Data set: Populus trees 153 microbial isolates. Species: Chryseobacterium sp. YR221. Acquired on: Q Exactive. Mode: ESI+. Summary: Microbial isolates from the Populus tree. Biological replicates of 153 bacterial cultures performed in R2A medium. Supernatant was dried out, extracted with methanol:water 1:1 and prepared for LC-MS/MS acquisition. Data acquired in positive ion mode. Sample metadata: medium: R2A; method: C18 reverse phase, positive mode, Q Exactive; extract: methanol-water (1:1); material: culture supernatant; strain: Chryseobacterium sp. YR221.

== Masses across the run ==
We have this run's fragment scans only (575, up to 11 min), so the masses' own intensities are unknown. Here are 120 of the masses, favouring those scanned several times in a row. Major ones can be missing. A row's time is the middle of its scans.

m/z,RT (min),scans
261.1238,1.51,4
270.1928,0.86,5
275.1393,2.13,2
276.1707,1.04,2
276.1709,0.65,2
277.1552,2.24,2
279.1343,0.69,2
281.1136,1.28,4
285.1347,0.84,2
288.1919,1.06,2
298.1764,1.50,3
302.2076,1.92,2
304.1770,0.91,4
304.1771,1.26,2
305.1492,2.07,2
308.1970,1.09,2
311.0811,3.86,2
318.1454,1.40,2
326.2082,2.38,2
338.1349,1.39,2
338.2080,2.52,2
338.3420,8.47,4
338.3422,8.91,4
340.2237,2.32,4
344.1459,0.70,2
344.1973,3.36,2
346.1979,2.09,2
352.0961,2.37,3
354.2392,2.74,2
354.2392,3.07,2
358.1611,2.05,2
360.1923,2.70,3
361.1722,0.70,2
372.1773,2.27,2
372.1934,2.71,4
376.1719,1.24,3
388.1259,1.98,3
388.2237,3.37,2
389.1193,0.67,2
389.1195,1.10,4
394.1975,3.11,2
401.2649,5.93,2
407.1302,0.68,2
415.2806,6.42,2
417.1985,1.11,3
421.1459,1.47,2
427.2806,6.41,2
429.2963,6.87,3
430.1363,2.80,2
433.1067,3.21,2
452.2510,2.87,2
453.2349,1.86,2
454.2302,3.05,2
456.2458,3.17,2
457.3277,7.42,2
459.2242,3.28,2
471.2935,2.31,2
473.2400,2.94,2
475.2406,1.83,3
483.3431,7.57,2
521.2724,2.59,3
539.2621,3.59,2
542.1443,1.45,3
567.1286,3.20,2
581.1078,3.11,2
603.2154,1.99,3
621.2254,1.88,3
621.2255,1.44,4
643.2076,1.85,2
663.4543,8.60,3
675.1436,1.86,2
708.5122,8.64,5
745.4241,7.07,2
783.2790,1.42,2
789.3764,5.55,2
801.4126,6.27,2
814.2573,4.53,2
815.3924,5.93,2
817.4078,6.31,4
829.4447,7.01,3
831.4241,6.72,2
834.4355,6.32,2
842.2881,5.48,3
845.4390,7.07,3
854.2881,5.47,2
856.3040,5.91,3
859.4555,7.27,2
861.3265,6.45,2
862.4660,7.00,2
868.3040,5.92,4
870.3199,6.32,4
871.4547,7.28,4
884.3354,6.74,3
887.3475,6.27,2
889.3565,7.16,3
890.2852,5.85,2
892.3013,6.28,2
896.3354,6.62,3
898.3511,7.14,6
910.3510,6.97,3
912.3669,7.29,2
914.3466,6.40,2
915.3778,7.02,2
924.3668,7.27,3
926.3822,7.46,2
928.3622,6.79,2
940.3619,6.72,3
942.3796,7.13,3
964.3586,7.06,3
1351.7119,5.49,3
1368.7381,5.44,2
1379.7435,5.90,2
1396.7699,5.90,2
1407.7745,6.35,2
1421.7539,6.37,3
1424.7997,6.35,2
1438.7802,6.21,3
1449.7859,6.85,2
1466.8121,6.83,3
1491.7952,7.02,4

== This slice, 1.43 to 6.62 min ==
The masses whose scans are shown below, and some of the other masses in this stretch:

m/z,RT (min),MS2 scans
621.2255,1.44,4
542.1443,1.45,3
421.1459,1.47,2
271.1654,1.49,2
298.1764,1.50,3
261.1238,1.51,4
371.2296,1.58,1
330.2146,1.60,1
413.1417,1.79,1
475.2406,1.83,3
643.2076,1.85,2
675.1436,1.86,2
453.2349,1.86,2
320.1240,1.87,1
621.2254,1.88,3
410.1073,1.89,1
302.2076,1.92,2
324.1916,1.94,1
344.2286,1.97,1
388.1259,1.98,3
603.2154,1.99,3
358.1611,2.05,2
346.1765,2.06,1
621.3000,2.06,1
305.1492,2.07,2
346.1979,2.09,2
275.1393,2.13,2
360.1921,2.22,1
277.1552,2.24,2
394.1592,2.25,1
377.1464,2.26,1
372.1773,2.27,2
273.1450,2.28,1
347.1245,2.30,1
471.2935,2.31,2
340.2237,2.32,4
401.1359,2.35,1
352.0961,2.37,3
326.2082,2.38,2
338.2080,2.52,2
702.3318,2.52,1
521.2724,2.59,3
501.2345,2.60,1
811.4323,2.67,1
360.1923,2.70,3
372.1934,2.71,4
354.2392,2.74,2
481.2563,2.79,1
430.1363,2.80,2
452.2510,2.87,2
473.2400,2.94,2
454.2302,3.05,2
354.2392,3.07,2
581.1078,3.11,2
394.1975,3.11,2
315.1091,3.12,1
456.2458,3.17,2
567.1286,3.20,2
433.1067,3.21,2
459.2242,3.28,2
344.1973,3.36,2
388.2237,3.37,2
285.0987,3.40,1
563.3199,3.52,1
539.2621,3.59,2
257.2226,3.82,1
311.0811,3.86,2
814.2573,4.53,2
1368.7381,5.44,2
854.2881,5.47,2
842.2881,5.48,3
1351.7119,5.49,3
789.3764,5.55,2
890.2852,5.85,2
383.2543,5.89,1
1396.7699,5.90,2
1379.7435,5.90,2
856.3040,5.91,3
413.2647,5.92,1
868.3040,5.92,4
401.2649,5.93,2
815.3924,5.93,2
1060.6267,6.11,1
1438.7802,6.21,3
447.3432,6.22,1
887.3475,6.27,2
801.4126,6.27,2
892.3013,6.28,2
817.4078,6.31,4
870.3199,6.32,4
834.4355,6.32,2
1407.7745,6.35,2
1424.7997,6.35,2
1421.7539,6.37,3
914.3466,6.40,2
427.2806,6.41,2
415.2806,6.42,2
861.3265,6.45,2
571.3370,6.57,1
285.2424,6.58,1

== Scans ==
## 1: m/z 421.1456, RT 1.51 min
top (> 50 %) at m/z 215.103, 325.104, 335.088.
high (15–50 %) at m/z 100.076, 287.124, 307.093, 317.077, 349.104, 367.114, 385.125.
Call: C16H25N2O11+ fits the precursor's mass; [M+H]+ of C16H24N2O11. Structure not assigned.
Assigned peaks: m/z 385.125 C16H21N2O9+ (2 H2O lost) | m/z 367.114 C16H19N2O8+ (3 H2O lost) | m/z 349.104 C16H17N2O7+ | m/z 335.088 C15H15N2O7+ | m/z 325.104 C14H17N2O7+ | m/z 317.077 C15H13N2O6+ | m/z 307.093 C14H15N2O6+ | m/z 287.124 C12H19N2O6+ | m/z 215.103 C9H15N2O4+ | m/z 100.076 C5H10NO+

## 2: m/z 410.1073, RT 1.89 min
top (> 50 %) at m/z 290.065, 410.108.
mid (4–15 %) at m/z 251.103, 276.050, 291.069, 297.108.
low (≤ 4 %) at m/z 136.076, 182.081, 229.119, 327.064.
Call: Likely formula C17H17N5O6 ([M+Na]+, ion C17H17N5NaO6+). Likely class: Pteridines and derivatives.
Possible structures for C17H17N5O6 [M+Na]+ (probability): 0.11 Cc1cc2nc3c(=O)[nH]c(=O)nc-3n(CC(O)C(O)C(O)CO)c2cc1C#N | 0.89 not listed
Assigned peaks: m/z 410.108 precursor | m/z 251.103 C12H15N2O4+ | m/z 182.081 C9H12NO3+ | m/z 136.076 C8H10NO+

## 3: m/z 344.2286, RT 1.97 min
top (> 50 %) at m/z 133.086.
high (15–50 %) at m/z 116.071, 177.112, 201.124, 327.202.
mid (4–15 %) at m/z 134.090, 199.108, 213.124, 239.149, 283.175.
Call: Ion formula C14H34NO8+; adduct and structure open. Likely class: Organooxygen compounds.
Assigned peaks: m/z 327.202 C14H31O8+ (NH3 lost) | m/z 283.175 C12H27O7+ (C2H7NO lost) | m/z 239.149 C10H23O6+ | m/z 177.112 C8H17O4+ | m/z 133.086 C6H13O3+

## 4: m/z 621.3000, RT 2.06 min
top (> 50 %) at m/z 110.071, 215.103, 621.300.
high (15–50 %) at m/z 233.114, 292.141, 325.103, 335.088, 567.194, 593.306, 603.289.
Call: Level 4: C33H38F2N6O4 | [M+H]+.
Assigned peaks: m/z 621.300 precursor | m/z 603.289 C33H37F2N6O3+ (H2O lost) | m/z 593.306 C32H39F2N6O3+ (CO lost) | m/z 233.114 C15H15F2+ | m/z 215.103 C9H15N2O4+ | m/z 110.071 C5H8N3+

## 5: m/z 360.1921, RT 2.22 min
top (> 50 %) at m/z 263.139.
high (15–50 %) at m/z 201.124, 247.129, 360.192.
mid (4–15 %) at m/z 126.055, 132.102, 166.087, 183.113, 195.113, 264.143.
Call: [M+H]+ of C19H25N3O4; a weak lead is Pro-Pro-Phe, O=C(O)C(Cc1ccccc1)NC(=O)C1CCCN1C(=O)C1CCCN1 or something close to it. Likely class: Polypeptides.
Assigned peaks: m/z 360.192 precursor | m/z 263.139 C14H19N2O3+ (C5H7NO lost) | m/z 201.124 C9H17N2O3+ | m/z 195.113 C10H15N2O2+ | m/z 183.113 C9H15N2O2+ | m/z 166.087 C9H12NO2+ | m/z 132.102 C6H14NO2+ | m/z 126.055 C6H8NO2+

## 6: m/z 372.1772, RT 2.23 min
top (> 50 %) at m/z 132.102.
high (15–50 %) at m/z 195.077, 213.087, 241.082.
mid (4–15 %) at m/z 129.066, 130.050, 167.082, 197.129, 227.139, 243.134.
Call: Likely formula C16H25N3O7 ([M+H]+, ion C16H26N3O7+).
Possible structures (probability): 0.05 Glu-Glu-Ile, CCC(C)C(NC(=O)C(CCC(=O)O)NC(=O)C(N)CCC(=O)O)C(=O)O as [M+H-H2O]+ | 0.04 Glu-Glu-Leu, CC(C)CC(NC(=O)C(CCC(=O)O)NC(=O)C(N)CCC(=O)O)C(=O)O as [M+H-H2O]+ | 0.04 CCC(C)C(NC(=O)C(CCC(=O)O)NC(=O)C1CCC(=O)N1)C(=O)O as [M+H]+ (in silico) | 0.87 not listed
Assigned peaks: m/z 243.134 C11H19N2O4+ | m/z 241.082 C10H13N2O5+ | m/z 227.139 C11H19N2O3+ | m/z 213.087 C9H13N2O4+ | m/z 197.129 C10H17N2O2+ | m/z 195.077 C9H11N2O3+ | m/z 167.082 C8H11N2O2+ | m/z 132.102 C6H14NO2+ | m/z 130.050 C5H8NO3+ | m/z 129.066 C5H9N2O2+

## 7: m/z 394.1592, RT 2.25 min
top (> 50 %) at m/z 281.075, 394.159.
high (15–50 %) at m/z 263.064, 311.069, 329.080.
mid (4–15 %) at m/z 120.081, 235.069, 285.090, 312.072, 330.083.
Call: Comes out with scan 6, and together they fit one molecule, C16H25N3O7, as [M+H]+ there and [M+Na]+ here. So this ion is probably C16H25N3NaO7+.
Assigned peaks: m/z 394.159 precursor | m/z 281.075 C10H14N2NaO6+ | m/z 263.064 C10H12N2NaO5+ | m/z 235.069 C9H12N2NaO4+ | m/z 120.081 C8H10N+

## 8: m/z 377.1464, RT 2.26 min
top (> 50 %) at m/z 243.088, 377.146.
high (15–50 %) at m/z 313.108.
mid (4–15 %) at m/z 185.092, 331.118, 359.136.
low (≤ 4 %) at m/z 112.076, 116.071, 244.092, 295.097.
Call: [M+H]+ of C17H20N4O6, probably Riboflavin, Cc1cc2nc3c(=O)[nH]c(=O)nc-3n(CC(O)C(O)C(O)CO)c2cc1C. Likely class: Pteridines and derivatives.
Possible structures for C17H20N4O6 [M+H]+ (probability): 0.86 Riboflavin, Cc1cc2nc3c(=O)[nH]c(=O)nc-3n(CC(O)C(O)C(O)CO)c2cc1C | 0.14 not listed
Assigned peaks: m/z 377.146 precursor | m/z 359.136 C17H19N4O5+ (H2O lost) | m/z 243.088 C12H11N4O2+ from *n1c2nc(=O)[nH]c(=O)c-2nc2cc(C)c(C)cc21 | m/z 185.092 C8H13N2O3+ | m/z 112.076 C6H10NO+

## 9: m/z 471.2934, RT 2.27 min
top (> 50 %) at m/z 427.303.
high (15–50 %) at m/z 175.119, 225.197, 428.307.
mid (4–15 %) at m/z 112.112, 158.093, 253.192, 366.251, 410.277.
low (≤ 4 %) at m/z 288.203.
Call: Neutral losses: CO2 to 427.303. Small ions: 158.093 C6H12N3O2+, 112.112 C7H14N+. Ranked ion formulas (unconfirmed): C21H39N6O6+, score 0.14. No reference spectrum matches.

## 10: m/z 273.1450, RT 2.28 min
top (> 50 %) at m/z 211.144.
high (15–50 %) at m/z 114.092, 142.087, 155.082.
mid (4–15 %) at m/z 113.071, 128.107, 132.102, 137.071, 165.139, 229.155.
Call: Likely formula C12H20N2O5 ([M+H]+, ion C12H21N2O5+). Likely class: Carboxylic acids and derivatives.
Assigned peaks: m/z 229.155 C11H21N2O3+ (CO2 lost) | m/z 211.144 C11H19N2O2+ (CH2O3 lost) | m/z 165.139 C10H17N2+ | m/z 155.082 C7H11N2O2+ | m/z 142.087 C7H12NO2+ | m/z 137.071 C7H9N2O+ | m/z 132.102 C6H14NO2+ | m/z 128.107 C7H14NO+ | m/z 114.092 C6H12NO+ | m/z 113.071 C5H9N2O+

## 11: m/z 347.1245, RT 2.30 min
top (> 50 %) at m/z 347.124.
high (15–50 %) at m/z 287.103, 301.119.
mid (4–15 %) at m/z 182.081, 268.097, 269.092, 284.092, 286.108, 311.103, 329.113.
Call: Likely formula C17H18N2O6 ([M+H]+, ion C17H19N2O6+).
Assigned peaks: m/z 347.124 precursor | m/z 329.113 C17H17N2O5+ (H2O lost) | m/z 311.103 C17H15N2O4+ (2 H2O lost) | m/z 301.119 C16H17N2O4+ (CH2O2 lost) | m/z 287.103 C15H15N2O4+ (C2H4O2 lost) | m/z 286.108 C16H16NO4+ (CH3NO2 lost) | m/z 284.092 C16H14NO4+ (CH5NO2 lost) | m/z 269.092 C15H13N2O3+ (C2H6O3 lost) | m/z 268.097 C16H14NO3+ (CH5NO3 lost) | m/z 182.081 C9H12NO3+

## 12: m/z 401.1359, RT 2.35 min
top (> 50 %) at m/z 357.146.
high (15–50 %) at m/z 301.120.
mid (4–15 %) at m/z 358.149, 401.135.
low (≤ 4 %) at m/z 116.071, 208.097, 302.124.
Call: Likely iron adduct ion: FeC16H29N2O6+. This scan alone may not settle the call.

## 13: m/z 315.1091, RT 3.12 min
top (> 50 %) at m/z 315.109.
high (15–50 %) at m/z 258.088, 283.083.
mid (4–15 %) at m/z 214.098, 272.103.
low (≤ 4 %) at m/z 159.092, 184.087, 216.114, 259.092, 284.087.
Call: Likely formula C15H14N4O4 ([M+H]+, ion C15H15N4O4+). Likely class: Pteridines and derivatives.
Assigned peaks: m/z 315.109 precursor | m/z 283.083 C14H11N4O3+ (CH4O lost) | m/z 272.103 C14H14N3O3+ (HNCO lost) | m/z 258.088 C13H12N3O3+ (C2H3NO lost) | m/z 216.114 C12H14N3O+ (C3HNO3 lost) | m/z 214.098 C12H12N3O+ | m/z 184.087 C11H10N3+ | m/z 159.092 C10H11N2+

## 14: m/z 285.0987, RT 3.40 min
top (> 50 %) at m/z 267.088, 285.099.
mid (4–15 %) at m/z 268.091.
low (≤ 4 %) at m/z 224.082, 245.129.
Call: Likely formula C14H12N4O3 ([M+H]+, ion C14H13N4O3+).
Assigned peaks: m/z 285.099 precursor | m/z 267.088 C14H11N4O2+ (H2O lost)

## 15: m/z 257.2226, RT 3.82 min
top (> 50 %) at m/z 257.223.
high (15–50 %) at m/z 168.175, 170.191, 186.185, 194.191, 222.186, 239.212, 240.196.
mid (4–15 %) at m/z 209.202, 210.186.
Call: Ion formula C14H29N2O2+; adduct and structure open.
Assigned peaks: m/z 257.223 precursor | m/z 240.196 C14H26NO2+ (NH3 lost) | m/z 239.212 C14H27N2O+ (H2O lost) | m/z 222.186 C14H24NO+ (H2O + NH3 lost) | m/z 210.186 C13H24NO+ (CH5NO lost) | m/z 209.202 C13H25N2+ (CH4O2 lost) | m/z 194.191 C13H24N+ (CH5NO2 lost) | m/z 186.185 C11H24NO+ (C3H5NO lost) | m/z 170.191 C11H24N+ (C3H5NO2 lost) | m/z 168.175 C11H22N+ (C3H7NO2 lost)

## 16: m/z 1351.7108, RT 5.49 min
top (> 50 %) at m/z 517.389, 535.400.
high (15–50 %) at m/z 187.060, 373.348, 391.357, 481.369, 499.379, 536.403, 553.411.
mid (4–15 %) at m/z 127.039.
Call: Small ions: 127.039 C6H7O3+. No formula scored well. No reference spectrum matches.

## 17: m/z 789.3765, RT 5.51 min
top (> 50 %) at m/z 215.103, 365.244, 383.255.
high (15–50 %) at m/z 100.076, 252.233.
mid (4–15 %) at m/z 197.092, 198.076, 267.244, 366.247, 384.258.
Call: Small ions: 100.076 C5H10NO+. No formula scored well. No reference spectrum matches.

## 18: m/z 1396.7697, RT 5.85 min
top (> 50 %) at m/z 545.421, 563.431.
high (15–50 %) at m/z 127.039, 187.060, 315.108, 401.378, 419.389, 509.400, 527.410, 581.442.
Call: Small ions: 127.039 C6H7O3+. No formula scored well. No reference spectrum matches.

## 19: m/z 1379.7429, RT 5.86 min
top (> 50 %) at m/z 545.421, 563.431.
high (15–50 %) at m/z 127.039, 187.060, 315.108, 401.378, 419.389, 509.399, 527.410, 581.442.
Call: Small ions: 127.039 C6H7O3+. No formula scored well. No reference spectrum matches.

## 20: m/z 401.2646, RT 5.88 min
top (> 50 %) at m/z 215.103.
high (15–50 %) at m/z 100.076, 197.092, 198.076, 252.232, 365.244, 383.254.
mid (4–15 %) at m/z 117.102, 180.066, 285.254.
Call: Likely formula C20H36N2O6 ([M+H]+, ion C20H37N2O6+).
Assigned peaks: m/z 383.254 C20H35N2O5+ (H2O lost) | m/z 365.244 C20H33N2O4+ (2 H2O lost) | m/z 285.254 C16H33N2O2+ | m/z 252.232 C16H30NO+ | m/z 215.103 C9H15N2O4+ | m/z 198.076 C9H12NO4+ | m/z 197.092 C9H13N2O3+ | m/z 180.066 C9H10NO3+ | m/z 117.102 C5H13N2O+ | m/z 100.076 C5H10NO+

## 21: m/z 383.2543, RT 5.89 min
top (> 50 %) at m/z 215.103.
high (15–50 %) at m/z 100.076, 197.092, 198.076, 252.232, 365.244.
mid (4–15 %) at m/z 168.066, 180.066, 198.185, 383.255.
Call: Comes out with scan 20, and the two masses fit one molecule, C20H36N2O6, as [M+H]+ there and [M+H-H2O]+ here. That would make the ion C20H35N2O5+.
Assigned peaks: m/z 383.255 precursor | m/z 365.244 C20H33N2O4+ (H2O lost) | m/z 252.232 C16H30NO+ | m/z 215.103 C9H15N2O4+ | m/z 198.185 C12H24NO+ | m/z 198.076 C9H12NO4+ | m/z 197.092 C9H13N2O3+ | m/z 180.066 C9H10NO3+ | m/z 168.066 C8H10NO3+ | m/z 100.076 C5H10NO+

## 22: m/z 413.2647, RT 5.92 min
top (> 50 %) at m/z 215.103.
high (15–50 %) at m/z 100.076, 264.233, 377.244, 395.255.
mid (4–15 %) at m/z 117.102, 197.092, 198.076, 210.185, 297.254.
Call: Likely formula C21H36N2O6 ([M+H]+, ion C21H37N2O6+).
Assigned peaks: m/z 395.255 C21H35N2O5+ (H2O lost) | m/z 377.244 C21H33N2O4+ (2 H2O lost) | m/z 297.254 C17H33N2O2+ | m/z 264.233 C17H30NO+ | m/z 215.103 C9H15N2O4+ | m/z 210.185 C13H24NO+ | m/z 198.076 C9H12NO4+ | m/z 197.092 C9H13N2O3+ | m/z 117.102 C5H13N2O+ | m/z 100.076 C5H10NO+

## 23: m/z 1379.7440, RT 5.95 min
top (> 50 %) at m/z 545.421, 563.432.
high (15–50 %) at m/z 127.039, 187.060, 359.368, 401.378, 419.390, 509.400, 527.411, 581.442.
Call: Small ions: 127.039 C6H7O3+. No formula scored well. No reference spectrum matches.

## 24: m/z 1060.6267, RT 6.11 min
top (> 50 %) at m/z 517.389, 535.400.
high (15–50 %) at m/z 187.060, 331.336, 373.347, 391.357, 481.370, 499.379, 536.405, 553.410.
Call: No formula scored well. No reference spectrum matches.

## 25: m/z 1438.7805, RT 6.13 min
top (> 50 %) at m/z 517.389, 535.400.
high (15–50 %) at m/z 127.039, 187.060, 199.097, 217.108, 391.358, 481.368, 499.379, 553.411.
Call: Small ions: 127.039 C6H7O3+. No formula scored well. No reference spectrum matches.

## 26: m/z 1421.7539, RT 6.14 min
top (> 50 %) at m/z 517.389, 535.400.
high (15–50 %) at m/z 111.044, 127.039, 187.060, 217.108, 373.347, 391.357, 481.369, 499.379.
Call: Small ions: 127.039 C6H7O3+, 111.044 C6H7O2+. No formula scored well. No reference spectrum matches.

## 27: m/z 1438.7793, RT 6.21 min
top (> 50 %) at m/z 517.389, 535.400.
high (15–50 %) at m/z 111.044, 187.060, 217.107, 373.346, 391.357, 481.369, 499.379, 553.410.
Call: Small ions: 111.044 C6H7O2+. No formula scored well. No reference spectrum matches.

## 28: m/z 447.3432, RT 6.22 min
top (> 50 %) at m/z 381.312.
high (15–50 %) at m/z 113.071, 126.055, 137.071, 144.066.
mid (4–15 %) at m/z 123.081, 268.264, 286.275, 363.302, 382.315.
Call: Likely formula C23H46N2O6 ([M+H]+, ion C23H47N2O6+).
Assigned peaks: m/z 381.312 C22H41N2O3+ | m/z 363.302 C22H39N2O2+ | m/z 286.275 C17H36NO2+ | m/z 268.264 C17H34NO+ | m/z 144.066 C6H10NO3+ | m/z 137.071 C7H9N2O+ | m/z 126.055 C6H8NO2+ | m/z 123.081 C8H11O+ | m/z 113.071 C5H9N2O+

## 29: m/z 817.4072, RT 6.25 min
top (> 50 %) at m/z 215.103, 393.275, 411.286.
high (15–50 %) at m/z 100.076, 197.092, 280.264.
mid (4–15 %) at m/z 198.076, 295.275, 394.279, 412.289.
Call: Small ions: 100.076 C5H10NO+. No formula scored well. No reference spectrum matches.

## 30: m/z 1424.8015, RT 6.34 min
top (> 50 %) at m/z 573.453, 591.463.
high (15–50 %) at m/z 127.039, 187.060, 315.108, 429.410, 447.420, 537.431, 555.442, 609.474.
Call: Small ions: 127.039 C6H7O3+. No formula scored well. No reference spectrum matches.

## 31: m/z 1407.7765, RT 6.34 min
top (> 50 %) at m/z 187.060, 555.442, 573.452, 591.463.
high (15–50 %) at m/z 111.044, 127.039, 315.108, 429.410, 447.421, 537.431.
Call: Small ions: 127.039 C6H7O3+, 111.044 C6H7O2+. No formula scored well. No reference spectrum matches.

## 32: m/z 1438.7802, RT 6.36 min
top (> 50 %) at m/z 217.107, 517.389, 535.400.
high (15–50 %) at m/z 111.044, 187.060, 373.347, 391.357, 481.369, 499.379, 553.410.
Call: Small ions: 111.044 C6H7O2+. No formula scored well. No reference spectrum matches.

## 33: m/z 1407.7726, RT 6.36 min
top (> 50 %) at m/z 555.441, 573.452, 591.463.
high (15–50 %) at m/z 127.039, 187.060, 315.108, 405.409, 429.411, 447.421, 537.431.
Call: Small ions: 127.039 C6H7O3+. No formula scored well. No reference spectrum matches.

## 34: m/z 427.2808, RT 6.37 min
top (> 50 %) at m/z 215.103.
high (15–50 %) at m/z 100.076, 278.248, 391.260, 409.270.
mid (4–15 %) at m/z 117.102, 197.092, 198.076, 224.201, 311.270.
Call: Best ion formula, uncertain: C22H39N2O6+.
Assigned peaks: m/z 409.270 C22H37N2O5+ (H2O lost) | m/z 391.260 C22H35N2O4+ (2 H2O lost) | m/z 311.270 C18H35N2O2+ | m/z 278.248 C18H32NO+ | m/z 224.201 C14H26NO+ | m/z 215.103 C9H15N2O4+ | m/z 198.076 C9H12NO4+ | m/z 197.092 C9H13N2O3+ | m/z 117.102 C5H13N2O+ | m/z 100.076 C5H10NO+

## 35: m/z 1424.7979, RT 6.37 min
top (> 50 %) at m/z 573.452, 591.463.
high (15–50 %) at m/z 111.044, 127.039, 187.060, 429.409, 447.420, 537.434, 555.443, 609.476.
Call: Small ions: 127.039 C6H7O3+, 111.044 C6H7O2+. No formula scored well. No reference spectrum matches.

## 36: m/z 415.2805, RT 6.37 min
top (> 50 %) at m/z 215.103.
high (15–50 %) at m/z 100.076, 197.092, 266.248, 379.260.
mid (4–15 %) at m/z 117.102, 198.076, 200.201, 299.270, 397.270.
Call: Likely formula C21H38N2O6 ([M+H]+, ion C21H39N2O6+).
Assigned peaks: m/z 397.270 C21H37N2O5+ (H2O lost) | m/z 379.260 C21H35N2O4+ (2 H2O lost) | m/z 299.270 C17H35N2O2+ | m/z 266.248 C17H32NO+ | m/z 215.103 C9H15N2O4+ | m/z 200.201 C12H26NO+ | m/z 198.076 C9H12NO4+ | m/z 197.092 C9H13N2O3+ | m/z 117.102 C5H13N2O+ | m/z 100.076 C5H10NO+

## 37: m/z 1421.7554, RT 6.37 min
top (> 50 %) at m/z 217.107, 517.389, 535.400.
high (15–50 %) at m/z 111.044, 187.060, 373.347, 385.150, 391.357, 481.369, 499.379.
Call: Small ions: 111.044 C6H7O2+. No formula scored well. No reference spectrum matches.

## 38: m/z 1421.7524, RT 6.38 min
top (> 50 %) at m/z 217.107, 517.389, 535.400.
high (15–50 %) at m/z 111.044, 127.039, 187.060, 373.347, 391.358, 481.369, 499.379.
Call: Small ions: 127.039 C6H7O3+, 111.044 C6H7O2+. No formula scored well. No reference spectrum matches.

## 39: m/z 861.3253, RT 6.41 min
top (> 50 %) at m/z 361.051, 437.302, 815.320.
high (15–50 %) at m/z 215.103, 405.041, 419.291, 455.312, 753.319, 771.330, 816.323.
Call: Neutral losses: CH2O2 to 815.320. No formula scored well. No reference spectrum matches.

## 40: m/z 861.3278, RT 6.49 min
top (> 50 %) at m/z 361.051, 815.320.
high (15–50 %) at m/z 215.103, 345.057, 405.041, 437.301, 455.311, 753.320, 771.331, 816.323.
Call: Neutral losses: CH2O2 to 815.320. No formula scored well. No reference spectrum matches.

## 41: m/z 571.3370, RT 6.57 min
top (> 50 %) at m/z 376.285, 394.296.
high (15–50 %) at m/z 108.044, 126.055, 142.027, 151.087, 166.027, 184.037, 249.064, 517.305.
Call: Neutral losses: 3 H2O to 517.305. Small ions: 151.087 C8H11N2O+, 126.055 C6H8NO2+, 108.044 C6H6NO+. Ranked ion formulas (unconfirmed): C32H47N2O7+, score 0.15. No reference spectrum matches.

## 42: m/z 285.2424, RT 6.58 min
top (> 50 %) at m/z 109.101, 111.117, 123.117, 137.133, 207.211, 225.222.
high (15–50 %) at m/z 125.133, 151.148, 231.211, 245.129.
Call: Ion formula C17H33O3+; adduct and structure open.
Assigned peaks: m/z 231.211 C17H27+ (3 H2O lost) | m/z 225.222 C15H29O+ (C2H4O2 lost) | m/z 207.211 C15H27+ (C2H6O3 lost) | m/z 151.148 C11H19+ | m/z 137.133 C10H17+ | m/z 125.133 C9H17+ | m/z 123.117 C9H15+ | m/z 111.117 C8H15+ | m/z 109.101 C8H13+

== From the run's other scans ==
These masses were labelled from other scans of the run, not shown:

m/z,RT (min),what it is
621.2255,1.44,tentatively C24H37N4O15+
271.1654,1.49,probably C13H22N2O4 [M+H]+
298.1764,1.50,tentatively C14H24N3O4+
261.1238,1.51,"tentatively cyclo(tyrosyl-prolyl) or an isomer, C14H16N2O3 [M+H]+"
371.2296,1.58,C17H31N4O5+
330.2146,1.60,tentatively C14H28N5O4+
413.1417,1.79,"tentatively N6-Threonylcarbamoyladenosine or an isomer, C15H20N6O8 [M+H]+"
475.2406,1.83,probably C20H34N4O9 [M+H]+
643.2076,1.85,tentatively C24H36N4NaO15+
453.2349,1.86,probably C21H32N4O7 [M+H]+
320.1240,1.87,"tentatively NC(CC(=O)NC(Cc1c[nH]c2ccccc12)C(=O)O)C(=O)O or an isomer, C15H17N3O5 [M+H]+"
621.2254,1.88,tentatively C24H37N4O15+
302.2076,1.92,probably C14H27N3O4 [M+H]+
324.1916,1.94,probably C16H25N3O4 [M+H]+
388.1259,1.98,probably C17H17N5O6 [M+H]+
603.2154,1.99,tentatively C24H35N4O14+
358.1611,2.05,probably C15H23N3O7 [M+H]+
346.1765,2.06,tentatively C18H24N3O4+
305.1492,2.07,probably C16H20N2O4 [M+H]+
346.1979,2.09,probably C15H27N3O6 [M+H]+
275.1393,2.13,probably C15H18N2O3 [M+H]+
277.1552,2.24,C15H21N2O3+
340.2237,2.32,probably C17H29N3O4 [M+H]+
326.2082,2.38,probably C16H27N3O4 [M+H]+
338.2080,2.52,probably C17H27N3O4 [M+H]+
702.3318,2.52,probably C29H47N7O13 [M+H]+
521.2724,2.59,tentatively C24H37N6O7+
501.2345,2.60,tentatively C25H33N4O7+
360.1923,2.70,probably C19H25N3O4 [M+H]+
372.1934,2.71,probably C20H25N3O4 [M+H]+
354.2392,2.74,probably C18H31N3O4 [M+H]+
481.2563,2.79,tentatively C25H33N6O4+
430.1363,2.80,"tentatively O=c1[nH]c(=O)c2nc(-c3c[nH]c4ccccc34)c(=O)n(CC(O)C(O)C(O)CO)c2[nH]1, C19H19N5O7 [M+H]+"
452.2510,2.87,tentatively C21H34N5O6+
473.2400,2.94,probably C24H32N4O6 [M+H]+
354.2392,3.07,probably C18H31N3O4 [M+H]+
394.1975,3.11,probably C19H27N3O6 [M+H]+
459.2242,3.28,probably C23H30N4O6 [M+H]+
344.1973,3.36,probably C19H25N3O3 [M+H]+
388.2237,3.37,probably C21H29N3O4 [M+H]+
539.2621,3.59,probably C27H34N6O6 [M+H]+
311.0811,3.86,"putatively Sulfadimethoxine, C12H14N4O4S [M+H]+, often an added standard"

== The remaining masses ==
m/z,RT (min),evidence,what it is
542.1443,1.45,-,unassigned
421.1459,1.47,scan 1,probably C16H24N2O11 [M+H]+
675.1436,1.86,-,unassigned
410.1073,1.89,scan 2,probably C17H17N5O6 [M+Na]+
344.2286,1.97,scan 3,C14H34NO8+
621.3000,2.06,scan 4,probably C33H38F2N6O4 [M+H]+
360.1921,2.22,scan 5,"tentatively Pro-Pro-Phe or an isomer, C19H25N3O4 [M+H]+"
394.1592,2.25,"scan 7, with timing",probably [M+Na]+ of the molecule that gives 372.1773 (C16H25N3O7)
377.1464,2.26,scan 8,"likely Riboflavin, C17H20N4O6 [M+H]+"
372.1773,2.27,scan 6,probably C16H25N3O7 [M+H]+
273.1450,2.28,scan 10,probably C12H20N2O5 [M+H]+
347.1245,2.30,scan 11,probably C17H18N2O6 [M+H]+
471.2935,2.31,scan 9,unassigned
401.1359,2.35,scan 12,probably an iron adduct ion
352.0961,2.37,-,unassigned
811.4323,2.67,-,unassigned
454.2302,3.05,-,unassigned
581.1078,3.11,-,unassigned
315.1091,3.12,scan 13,probably C15H14N4O4 [M+H]+
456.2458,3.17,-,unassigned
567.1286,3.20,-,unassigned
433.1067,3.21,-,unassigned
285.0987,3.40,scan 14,probably C14H12N4O3 [M+H]+
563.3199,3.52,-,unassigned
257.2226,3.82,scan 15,C14H29N2O2+
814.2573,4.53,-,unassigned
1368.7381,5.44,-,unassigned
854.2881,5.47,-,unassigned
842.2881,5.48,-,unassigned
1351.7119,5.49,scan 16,unassigned
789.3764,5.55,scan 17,unassigned
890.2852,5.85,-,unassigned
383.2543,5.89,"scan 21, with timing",probably [M+H-H2O]+ of the molecule that gives 401.2649 (C20H36N2O6)
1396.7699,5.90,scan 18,unassigned
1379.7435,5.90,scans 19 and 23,unassigned
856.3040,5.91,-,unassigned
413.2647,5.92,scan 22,probably C21H36N2O6 [M+H]+
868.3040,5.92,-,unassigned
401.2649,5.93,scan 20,probably C20H36N2O6 [M+H]+
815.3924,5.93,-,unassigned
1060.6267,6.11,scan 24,unassigned
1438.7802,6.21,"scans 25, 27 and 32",unassigned
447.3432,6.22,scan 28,probably C23H46N2O6 [M+H]+
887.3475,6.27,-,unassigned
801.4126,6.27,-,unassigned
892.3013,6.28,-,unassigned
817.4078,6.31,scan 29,unassigned
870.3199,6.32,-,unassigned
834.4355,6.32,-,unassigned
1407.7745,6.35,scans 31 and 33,unassigned
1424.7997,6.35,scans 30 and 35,unassigned
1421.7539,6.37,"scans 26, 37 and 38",unassigned
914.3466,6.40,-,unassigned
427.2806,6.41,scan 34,tentatively C22H39N2O6+
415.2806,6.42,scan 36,probably C21H38N2O6 [M+H]+
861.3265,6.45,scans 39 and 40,unassigned
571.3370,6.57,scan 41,unassigned
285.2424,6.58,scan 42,C17H33O3+

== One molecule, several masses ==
- At 2.27 min, 2 masses probably come from one molecule, C16H25N3O7: 372.1773 [M+H]+ and 394.1592 [M+Na]+.
- At 5.93 min, 2 masses probably come from one molecule, C20H36N2O6: 401.2649 [M+H]+ and 383.2543 [M+H-H2O]+.